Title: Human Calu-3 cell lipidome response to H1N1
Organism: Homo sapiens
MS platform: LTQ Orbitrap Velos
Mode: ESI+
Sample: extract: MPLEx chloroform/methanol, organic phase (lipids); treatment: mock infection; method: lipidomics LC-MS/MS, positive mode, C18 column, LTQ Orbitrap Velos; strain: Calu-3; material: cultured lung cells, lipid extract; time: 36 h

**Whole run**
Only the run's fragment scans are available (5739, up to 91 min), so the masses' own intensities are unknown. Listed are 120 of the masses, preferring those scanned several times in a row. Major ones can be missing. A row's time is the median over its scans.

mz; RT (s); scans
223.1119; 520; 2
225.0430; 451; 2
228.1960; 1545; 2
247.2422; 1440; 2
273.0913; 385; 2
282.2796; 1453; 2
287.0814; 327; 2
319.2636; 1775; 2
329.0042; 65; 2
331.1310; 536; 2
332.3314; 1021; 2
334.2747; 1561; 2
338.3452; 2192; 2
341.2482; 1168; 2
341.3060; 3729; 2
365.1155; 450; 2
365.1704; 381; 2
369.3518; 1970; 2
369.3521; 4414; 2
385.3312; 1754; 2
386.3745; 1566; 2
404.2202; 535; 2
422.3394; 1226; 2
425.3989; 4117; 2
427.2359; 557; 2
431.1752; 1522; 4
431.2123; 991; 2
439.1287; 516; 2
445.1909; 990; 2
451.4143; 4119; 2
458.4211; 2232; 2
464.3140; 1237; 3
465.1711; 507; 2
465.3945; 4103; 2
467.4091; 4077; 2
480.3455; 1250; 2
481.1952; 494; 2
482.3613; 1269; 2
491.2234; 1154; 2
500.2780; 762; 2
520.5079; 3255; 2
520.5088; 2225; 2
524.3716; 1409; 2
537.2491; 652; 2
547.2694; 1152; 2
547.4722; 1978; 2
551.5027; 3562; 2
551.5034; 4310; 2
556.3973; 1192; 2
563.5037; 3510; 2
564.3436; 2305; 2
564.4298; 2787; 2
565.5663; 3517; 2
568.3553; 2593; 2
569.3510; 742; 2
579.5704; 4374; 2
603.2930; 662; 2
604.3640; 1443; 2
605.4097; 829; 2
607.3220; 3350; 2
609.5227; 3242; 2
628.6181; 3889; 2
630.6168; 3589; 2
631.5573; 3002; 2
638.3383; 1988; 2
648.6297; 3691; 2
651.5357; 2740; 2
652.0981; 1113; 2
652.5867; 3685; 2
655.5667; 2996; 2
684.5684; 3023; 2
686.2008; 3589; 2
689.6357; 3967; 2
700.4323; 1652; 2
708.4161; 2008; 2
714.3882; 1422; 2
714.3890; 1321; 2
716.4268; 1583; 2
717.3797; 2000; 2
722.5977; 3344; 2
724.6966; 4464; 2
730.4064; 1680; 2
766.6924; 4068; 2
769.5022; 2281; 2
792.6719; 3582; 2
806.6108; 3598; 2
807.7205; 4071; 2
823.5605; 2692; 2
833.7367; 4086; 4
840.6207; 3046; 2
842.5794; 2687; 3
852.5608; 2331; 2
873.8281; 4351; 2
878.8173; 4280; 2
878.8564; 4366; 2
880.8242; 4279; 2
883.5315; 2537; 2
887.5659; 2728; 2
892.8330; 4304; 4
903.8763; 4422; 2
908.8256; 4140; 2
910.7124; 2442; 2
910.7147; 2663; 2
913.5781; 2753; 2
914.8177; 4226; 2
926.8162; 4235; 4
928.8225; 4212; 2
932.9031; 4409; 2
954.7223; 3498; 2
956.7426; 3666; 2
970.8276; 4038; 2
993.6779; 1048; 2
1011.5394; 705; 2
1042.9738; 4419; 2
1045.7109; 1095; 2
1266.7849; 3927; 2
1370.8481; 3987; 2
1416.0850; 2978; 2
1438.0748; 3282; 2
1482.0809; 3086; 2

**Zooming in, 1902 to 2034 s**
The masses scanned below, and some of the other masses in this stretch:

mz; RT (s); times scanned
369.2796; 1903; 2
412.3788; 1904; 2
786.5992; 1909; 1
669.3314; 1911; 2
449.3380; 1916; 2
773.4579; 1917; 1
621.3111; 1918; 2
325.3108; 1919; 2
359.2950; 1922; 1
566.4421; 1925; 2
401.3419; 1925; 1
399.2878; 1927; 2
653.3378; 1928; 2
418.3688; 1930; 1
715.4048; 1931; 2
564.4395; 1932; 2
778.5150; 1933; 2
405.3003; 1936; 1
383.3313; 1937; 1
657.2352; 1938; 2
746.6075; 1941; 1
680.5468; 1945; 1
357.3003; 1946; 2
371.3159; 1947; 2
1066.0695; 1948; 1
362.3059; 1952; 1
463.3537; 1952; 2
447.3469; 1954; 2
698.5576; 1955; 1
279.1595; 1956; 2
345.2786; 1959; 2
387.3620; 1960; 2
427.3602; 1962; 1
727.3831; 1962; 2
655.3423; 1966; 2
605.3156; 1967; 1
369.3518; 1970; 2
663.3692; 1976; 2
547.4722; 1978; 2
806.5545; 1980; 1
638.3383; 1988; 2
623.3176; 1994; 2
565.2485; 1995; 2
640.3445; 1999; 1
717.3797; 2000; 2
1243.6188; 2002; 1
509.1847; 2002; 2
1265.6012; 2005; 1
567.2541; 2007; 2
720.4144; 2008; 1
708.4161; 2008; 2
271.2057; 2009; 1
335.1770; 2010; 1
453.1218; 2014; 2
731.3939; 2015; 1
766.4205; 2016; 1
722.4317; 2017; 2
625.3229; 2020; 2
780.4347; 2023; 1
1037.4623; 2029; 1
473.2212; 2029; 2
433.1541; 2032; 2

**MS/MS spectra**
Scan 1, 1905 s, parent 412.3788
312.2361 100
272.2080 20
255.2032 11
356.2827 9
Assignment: The ion is C25H50NO3+. A better scan would help confirm this. Much of the strong signal is not assigned to this ion.

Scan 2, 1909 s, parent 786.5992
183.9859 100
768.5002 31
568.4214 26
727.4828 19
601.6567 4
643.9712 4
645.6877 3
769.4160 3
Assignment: Ion formula probably C44H85NO8P+. A better scan would help confirm this.

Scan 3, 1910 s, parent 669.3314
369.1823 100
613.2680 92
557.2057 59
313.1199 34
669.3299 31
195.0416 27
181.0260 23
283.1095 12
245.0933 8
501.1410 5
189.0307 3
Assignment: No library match. Ranked ion formulas (unconfirmed): C41H46N2NaO5+, score 0.21. Precursor loses C4H8 to 613.2680.

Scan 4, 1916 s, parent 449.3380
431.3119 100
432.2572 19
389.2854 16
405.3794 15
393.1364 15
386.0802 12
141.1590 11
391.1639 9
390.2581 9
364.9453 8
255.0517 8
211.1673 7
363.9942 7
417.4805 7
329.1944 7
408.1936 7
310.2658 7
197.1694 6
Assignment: Ion formula probably C26H45N2O4+. A better scan would help confirm this.

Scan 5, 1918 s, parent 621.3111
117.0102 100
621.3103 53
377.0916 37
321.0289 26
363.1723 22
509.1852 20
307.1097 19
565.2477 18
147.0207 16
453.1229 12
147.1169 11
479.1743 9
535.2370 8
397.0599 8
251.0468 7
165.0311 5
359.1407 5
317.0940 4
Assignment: Ion formula probably C33H51O7P2+. This spectrum alone may not be enough to confirm it.
Peak formulas, by exact mass: 621.3103 C33H51O7P2+ (precursor) | 565.2477 C29H43O7P2+ | 535.2370 C28H41O6P2+ | 509.1852 C25H35O7P2+ | 479.1743 C24H33O6P2+ | 453.1229 C21H27O7P2+ | 397.0599 C17H19O7P2+ | 377.0916 C15H23O7P2+ | 363.1723 C20H28O4P+ | 359.1407 C20H24O4P+ | 321.0289 C11H15O7P2+ | 307.1097 C16H20O4P+ | 251.0468 C12H12O4P+ | 165.0311 C5H10O4P+ | 147.1169 C11H15+ | 147.0207 C5H8O3P+

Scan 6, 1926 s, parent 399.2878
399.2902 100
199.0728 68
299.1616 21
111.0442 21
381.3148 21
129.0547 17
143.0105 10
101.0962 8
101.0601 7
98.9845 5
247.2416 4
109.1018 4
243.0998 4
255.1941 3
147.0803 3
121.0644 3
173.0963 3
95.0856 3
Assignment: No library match. Ranked ion formulas (unconfirmed): C24H40NaO3+, score 0.27. By mass alone: 129.0547 C6H9O3+, 111.0442 C6H7O2+, 109.1018 C8H13+, 101.0962 C6H13O+, 101.0601 C5H9O2+.

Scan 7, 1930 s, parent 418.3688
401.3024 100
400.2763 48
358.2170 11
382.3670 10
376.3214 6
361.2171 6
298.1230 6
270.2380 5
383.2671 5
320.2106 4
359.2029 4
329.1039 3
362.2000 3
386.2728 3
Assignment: Ion formula probably C27H48NO2+. Much of the strong signal is not assigned to this ion.

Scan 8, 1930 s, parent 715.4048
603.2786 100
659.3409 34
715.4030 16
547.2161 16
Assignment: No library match. Ranked ion formulas (unconfirmed): C40H59O11+, score 0.48. Precursor loses C4H8 to 659.3409.

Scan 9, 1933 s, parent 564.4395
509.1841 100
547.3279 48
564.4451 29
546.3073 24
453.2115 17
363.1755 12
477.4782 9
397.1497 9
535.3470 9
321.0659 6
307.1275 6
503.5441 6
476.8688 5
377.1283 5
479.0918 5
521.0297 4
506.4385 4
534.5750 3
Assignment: The ion is C30H63NO6P+. A better scan would help confirm this. Much of the strong signal is not assigned to this ion.

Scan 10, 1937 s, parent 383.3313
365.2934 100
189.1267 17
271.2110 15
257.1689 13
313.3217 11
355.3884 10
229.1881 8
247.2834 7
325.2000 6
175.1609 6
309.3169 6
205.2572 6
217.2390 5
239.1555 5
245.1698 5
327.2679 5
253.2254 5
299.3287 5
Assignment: The ion is C27H43O+. A better scan would help confirm this. Much of the strong signal is not assigned to this ion.

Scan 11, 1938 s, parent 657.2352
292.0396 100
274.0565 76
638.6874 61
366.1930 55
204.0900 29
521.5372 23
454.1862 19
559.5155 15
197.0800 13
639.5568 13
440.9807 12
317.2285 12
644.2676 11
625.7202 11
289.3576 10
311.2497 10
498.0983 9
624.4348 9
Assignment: Ion formula probably C25H41N2O18+. Likely class: Organooxygen compounds.
Peak formulas, by exact mass: 366.1930 C22H26N2O3+• | 274.0565 C10H12NO8+ | 204.0900 C11H12N2O2+• | 197.0800 C10H13O4+

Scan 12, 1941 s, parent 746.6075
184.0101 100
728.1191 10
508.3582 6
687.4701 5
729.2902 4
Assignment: Ion formula probably C42H85NO7P+. A better scan would help confirm this. Much of the strong signal is not assigned to this ion.

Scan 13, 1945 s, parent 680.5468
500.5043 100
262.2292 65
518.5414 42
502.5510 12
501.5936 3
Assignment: A weak lead: HexCer 34:2;O2, C40H75NO8, [M+H-H2O]+.
Peak formulas, by exact mass: 500.5043 C31H66NO3+ | 262.2292 C18H30O+•

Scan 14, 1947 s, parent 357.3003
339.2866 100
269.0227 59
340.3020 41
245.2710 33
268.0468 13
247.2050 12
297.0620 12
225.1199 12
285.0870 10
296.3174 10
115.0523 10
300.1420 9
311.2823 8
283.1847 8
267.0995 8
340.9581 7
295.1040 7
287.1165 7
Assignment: Ion formula probably C21H41O4+.

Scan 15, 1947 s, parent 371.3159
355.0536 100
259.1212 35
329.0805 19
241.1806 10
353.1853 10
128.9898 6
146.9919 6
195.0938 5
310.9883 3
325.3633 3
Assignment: The ion is C22H43O4+. A better scan would help confirm this. Much of the strong signal is not assigned to this ion.

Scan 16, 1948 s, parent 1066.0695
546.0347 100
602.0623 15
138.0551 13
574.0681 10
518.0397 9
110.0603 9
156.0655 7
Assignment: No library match. No confident formula. By mass alone: 156.0655 C7H10NO3+, 138.0551 C7H8NO2+, 110.0603 C6H8NO+.

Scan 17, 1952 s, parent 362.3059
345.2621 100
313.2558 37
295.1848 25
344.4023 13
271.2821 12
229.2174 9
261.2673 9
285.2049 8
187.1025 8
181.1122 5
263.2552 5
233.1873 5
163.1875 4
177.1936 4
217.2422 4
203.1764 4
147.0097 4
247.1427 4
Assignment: Ion formula probably C23H40NO2+. Much of the strong signal is not assigned to this ion.

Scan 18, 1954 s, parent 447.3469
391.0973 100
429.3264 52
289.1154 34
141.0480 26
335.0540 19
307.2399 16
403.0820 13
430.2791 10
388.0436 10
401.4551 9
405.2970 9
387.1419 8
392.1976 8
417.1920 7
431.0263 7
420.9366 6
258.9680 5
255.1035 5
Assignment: Ion formula probably C28H47O4+. A better scan would help confirm this. Much of the strong signal is not assigned to this ion.

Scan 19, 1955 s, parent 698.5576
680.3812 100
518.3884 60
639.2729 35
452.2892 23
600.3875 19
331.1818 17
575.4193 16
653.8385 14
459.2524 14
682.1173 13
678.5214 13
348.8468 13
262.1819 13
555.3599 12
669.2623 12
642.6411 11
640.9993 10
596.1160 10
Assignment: Ion formula probably C40H76NO8+. A better scan would help confirm this.

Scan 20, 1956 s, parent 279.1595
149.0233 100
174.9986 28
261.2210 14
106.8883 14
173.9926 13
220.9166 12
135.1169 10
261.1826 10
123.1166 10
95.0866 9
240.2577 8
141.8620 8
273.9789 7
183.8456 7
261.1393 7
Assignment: C16H23O4+; most likely C16H22O4 as [M+H]+. No structure assigned. Likely class: Benzene and substituted derivatives.
Candidates for C16H22O4 [M+H]+, with the chance of each: Dibutyl phthalate, CCCCOC(=O)c1ccccc1C(=O)OCCCC 16% | Diisobutyl phthalate, CC(C)COC(=O)c1ccccc1C(=O)OCC(C)C 5% | Octyl hydrogen phthalate, CCCCCCCCOC(=O)c1ccccc1C(=O)O 3% | none of these 76%
Peak formulas, by exact mass: 149.0233 C8H5O3+ | 135.1169 C10H15+ | 123.1166 C9H15+

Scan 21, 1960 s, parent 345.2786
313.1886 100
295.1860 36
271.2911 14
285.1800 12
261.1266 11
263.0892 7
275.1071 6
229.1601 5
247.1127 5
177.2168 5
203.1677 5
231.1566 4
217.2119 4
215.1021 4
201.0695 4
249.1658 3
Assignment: The ion is C23H37O2+. A better scan would help confirm this. Much of the strong signal is not assigned to this ion.

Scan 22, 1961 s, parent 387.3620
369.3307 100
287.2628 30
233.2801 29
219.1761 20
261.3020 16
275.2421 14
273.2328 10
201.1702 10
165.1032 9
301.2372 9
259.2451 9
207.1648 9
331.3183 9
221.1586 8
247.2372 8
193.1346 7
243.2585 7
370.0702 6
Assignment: The ion is C27H47O+. A better scan would help confirm this. Much of the strong signal is not assigned to this ion.

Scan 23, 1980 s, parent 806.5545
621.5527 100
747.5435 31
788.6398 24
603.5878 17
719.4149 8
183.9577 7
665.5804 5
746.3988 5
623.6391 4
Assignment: Ion formula probably C42H81NO11P+.

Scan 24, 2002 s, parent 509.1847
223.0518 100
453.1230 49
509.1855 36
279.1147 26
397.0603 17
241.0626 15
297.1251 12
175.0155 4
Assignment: Likely metal adduct ion.

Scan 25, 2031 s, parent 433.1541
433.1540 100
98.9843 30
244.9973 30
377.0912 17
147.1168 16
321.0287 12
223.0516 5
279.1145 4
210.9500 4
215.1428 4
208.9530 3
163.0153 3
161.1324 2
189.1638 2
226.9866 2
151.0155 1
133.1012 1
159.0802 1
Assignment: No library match. Ranked ion formulas (unconfirmed): C24H27NaO4P+, score 0.10. Precursor loses C4H8 to 377.0912. By mass alone: 161.1324 C12H17+, 147.1168 C11H15+.

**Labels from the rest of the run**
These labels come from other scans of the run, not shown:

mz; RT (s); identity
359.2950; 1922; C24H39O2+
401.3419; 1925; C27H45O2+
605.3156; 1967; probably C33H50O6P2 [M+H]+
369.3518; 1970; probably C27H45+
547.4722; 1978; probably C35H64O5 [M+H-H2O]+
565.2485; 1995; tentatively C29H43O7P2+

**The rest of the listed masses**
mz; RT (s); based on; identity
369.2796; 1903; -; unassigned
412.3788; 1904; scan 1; probably C25H50NO3+ (the spectrum may be mixed)
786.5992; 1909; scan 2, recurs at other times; tentatively C44H85NO8P+ (perhaps background, or a peak's tail)
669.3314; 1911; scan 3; unassigned
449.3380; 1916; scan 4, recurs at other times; tentatively C26H45N2O4+ (perhaps background, or a peak's tail)
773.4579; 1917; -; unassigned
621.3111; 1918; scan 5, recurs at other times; tentatively C33H51O7P2+ (perhaps background, or a peak's tail)
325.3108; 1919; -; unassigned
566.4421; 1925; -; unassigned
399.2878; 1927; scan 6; unassigned
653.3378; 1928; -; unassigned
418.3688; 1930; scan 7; tentatively C27H48NO2+ (the spectrum may be mixed)
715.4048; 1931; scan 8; unassigned
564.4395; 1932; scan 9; probably C30H63NO6P+ (the spectrum may be mixed)
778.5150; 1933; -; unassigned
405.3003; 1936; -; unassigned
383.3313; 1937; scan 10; probably C27H43O+ (the spectrum may be mixed)
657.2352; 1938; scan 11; tentatively C25H41N2O18+
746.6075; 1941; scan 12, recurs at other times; tentatively C42H85NO7P+ (the spectrum may be mixed) (perhaps background, or a peak's tail)
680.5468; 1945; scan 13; tentatively HexCer 34:2;O2, C40H75NO8 [M+H-H2O]+
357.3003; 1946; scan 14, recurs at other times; tentatively C21H41O4+ (perhaps background, or a peak's tail)
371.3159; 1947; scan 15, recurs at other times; probably C22H43O4+ (the spectrum may be mixed) (perhaps background, or a peak's tail)
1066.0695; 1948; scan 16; unassigned
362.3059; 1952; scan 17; tentatively C23H40NO2+ (the spectrum may be mixed)
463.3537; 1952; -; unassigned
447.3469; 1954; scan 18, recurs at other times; tentatively C28H47O4+ (the spectrum may be mixed) (perhaps background, or a peak's tail)
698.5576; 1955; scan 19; tentatively C40H76NO8+
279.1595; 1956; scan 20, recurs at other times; probably C16H22O4 [M+H]+ (perhaps background, or a peak's tail)
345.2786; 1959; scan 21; probably C23H37O2+ (the spectrum may be mixed)
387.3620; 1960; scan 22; probably C27H47O+ (the spectrum may be mixed)
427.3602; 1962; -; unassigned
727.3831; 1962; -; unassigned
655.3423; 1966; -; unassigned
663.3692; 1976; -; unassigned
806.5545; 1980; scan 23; tentatively C42H81NO11P+
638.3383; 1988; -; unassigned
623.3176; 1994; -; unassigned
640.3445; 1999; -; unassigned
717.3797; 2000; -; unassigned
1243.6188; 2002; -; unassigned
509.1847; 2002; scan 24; probably a metal adduct ion
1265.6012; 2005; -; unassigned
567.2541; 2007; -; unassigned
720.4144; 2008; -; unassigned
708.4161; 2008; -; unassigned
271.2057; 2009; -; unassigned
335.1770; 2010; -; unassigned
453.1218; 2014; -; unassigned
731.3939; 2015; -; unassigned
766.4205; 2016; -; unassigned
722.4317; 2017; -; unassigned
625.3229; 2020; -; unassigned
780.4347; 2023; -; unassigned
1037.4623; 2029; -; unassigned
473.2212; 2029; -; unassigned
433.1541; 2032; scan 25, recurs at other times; unassigned (perhaps background, or a peak's tail)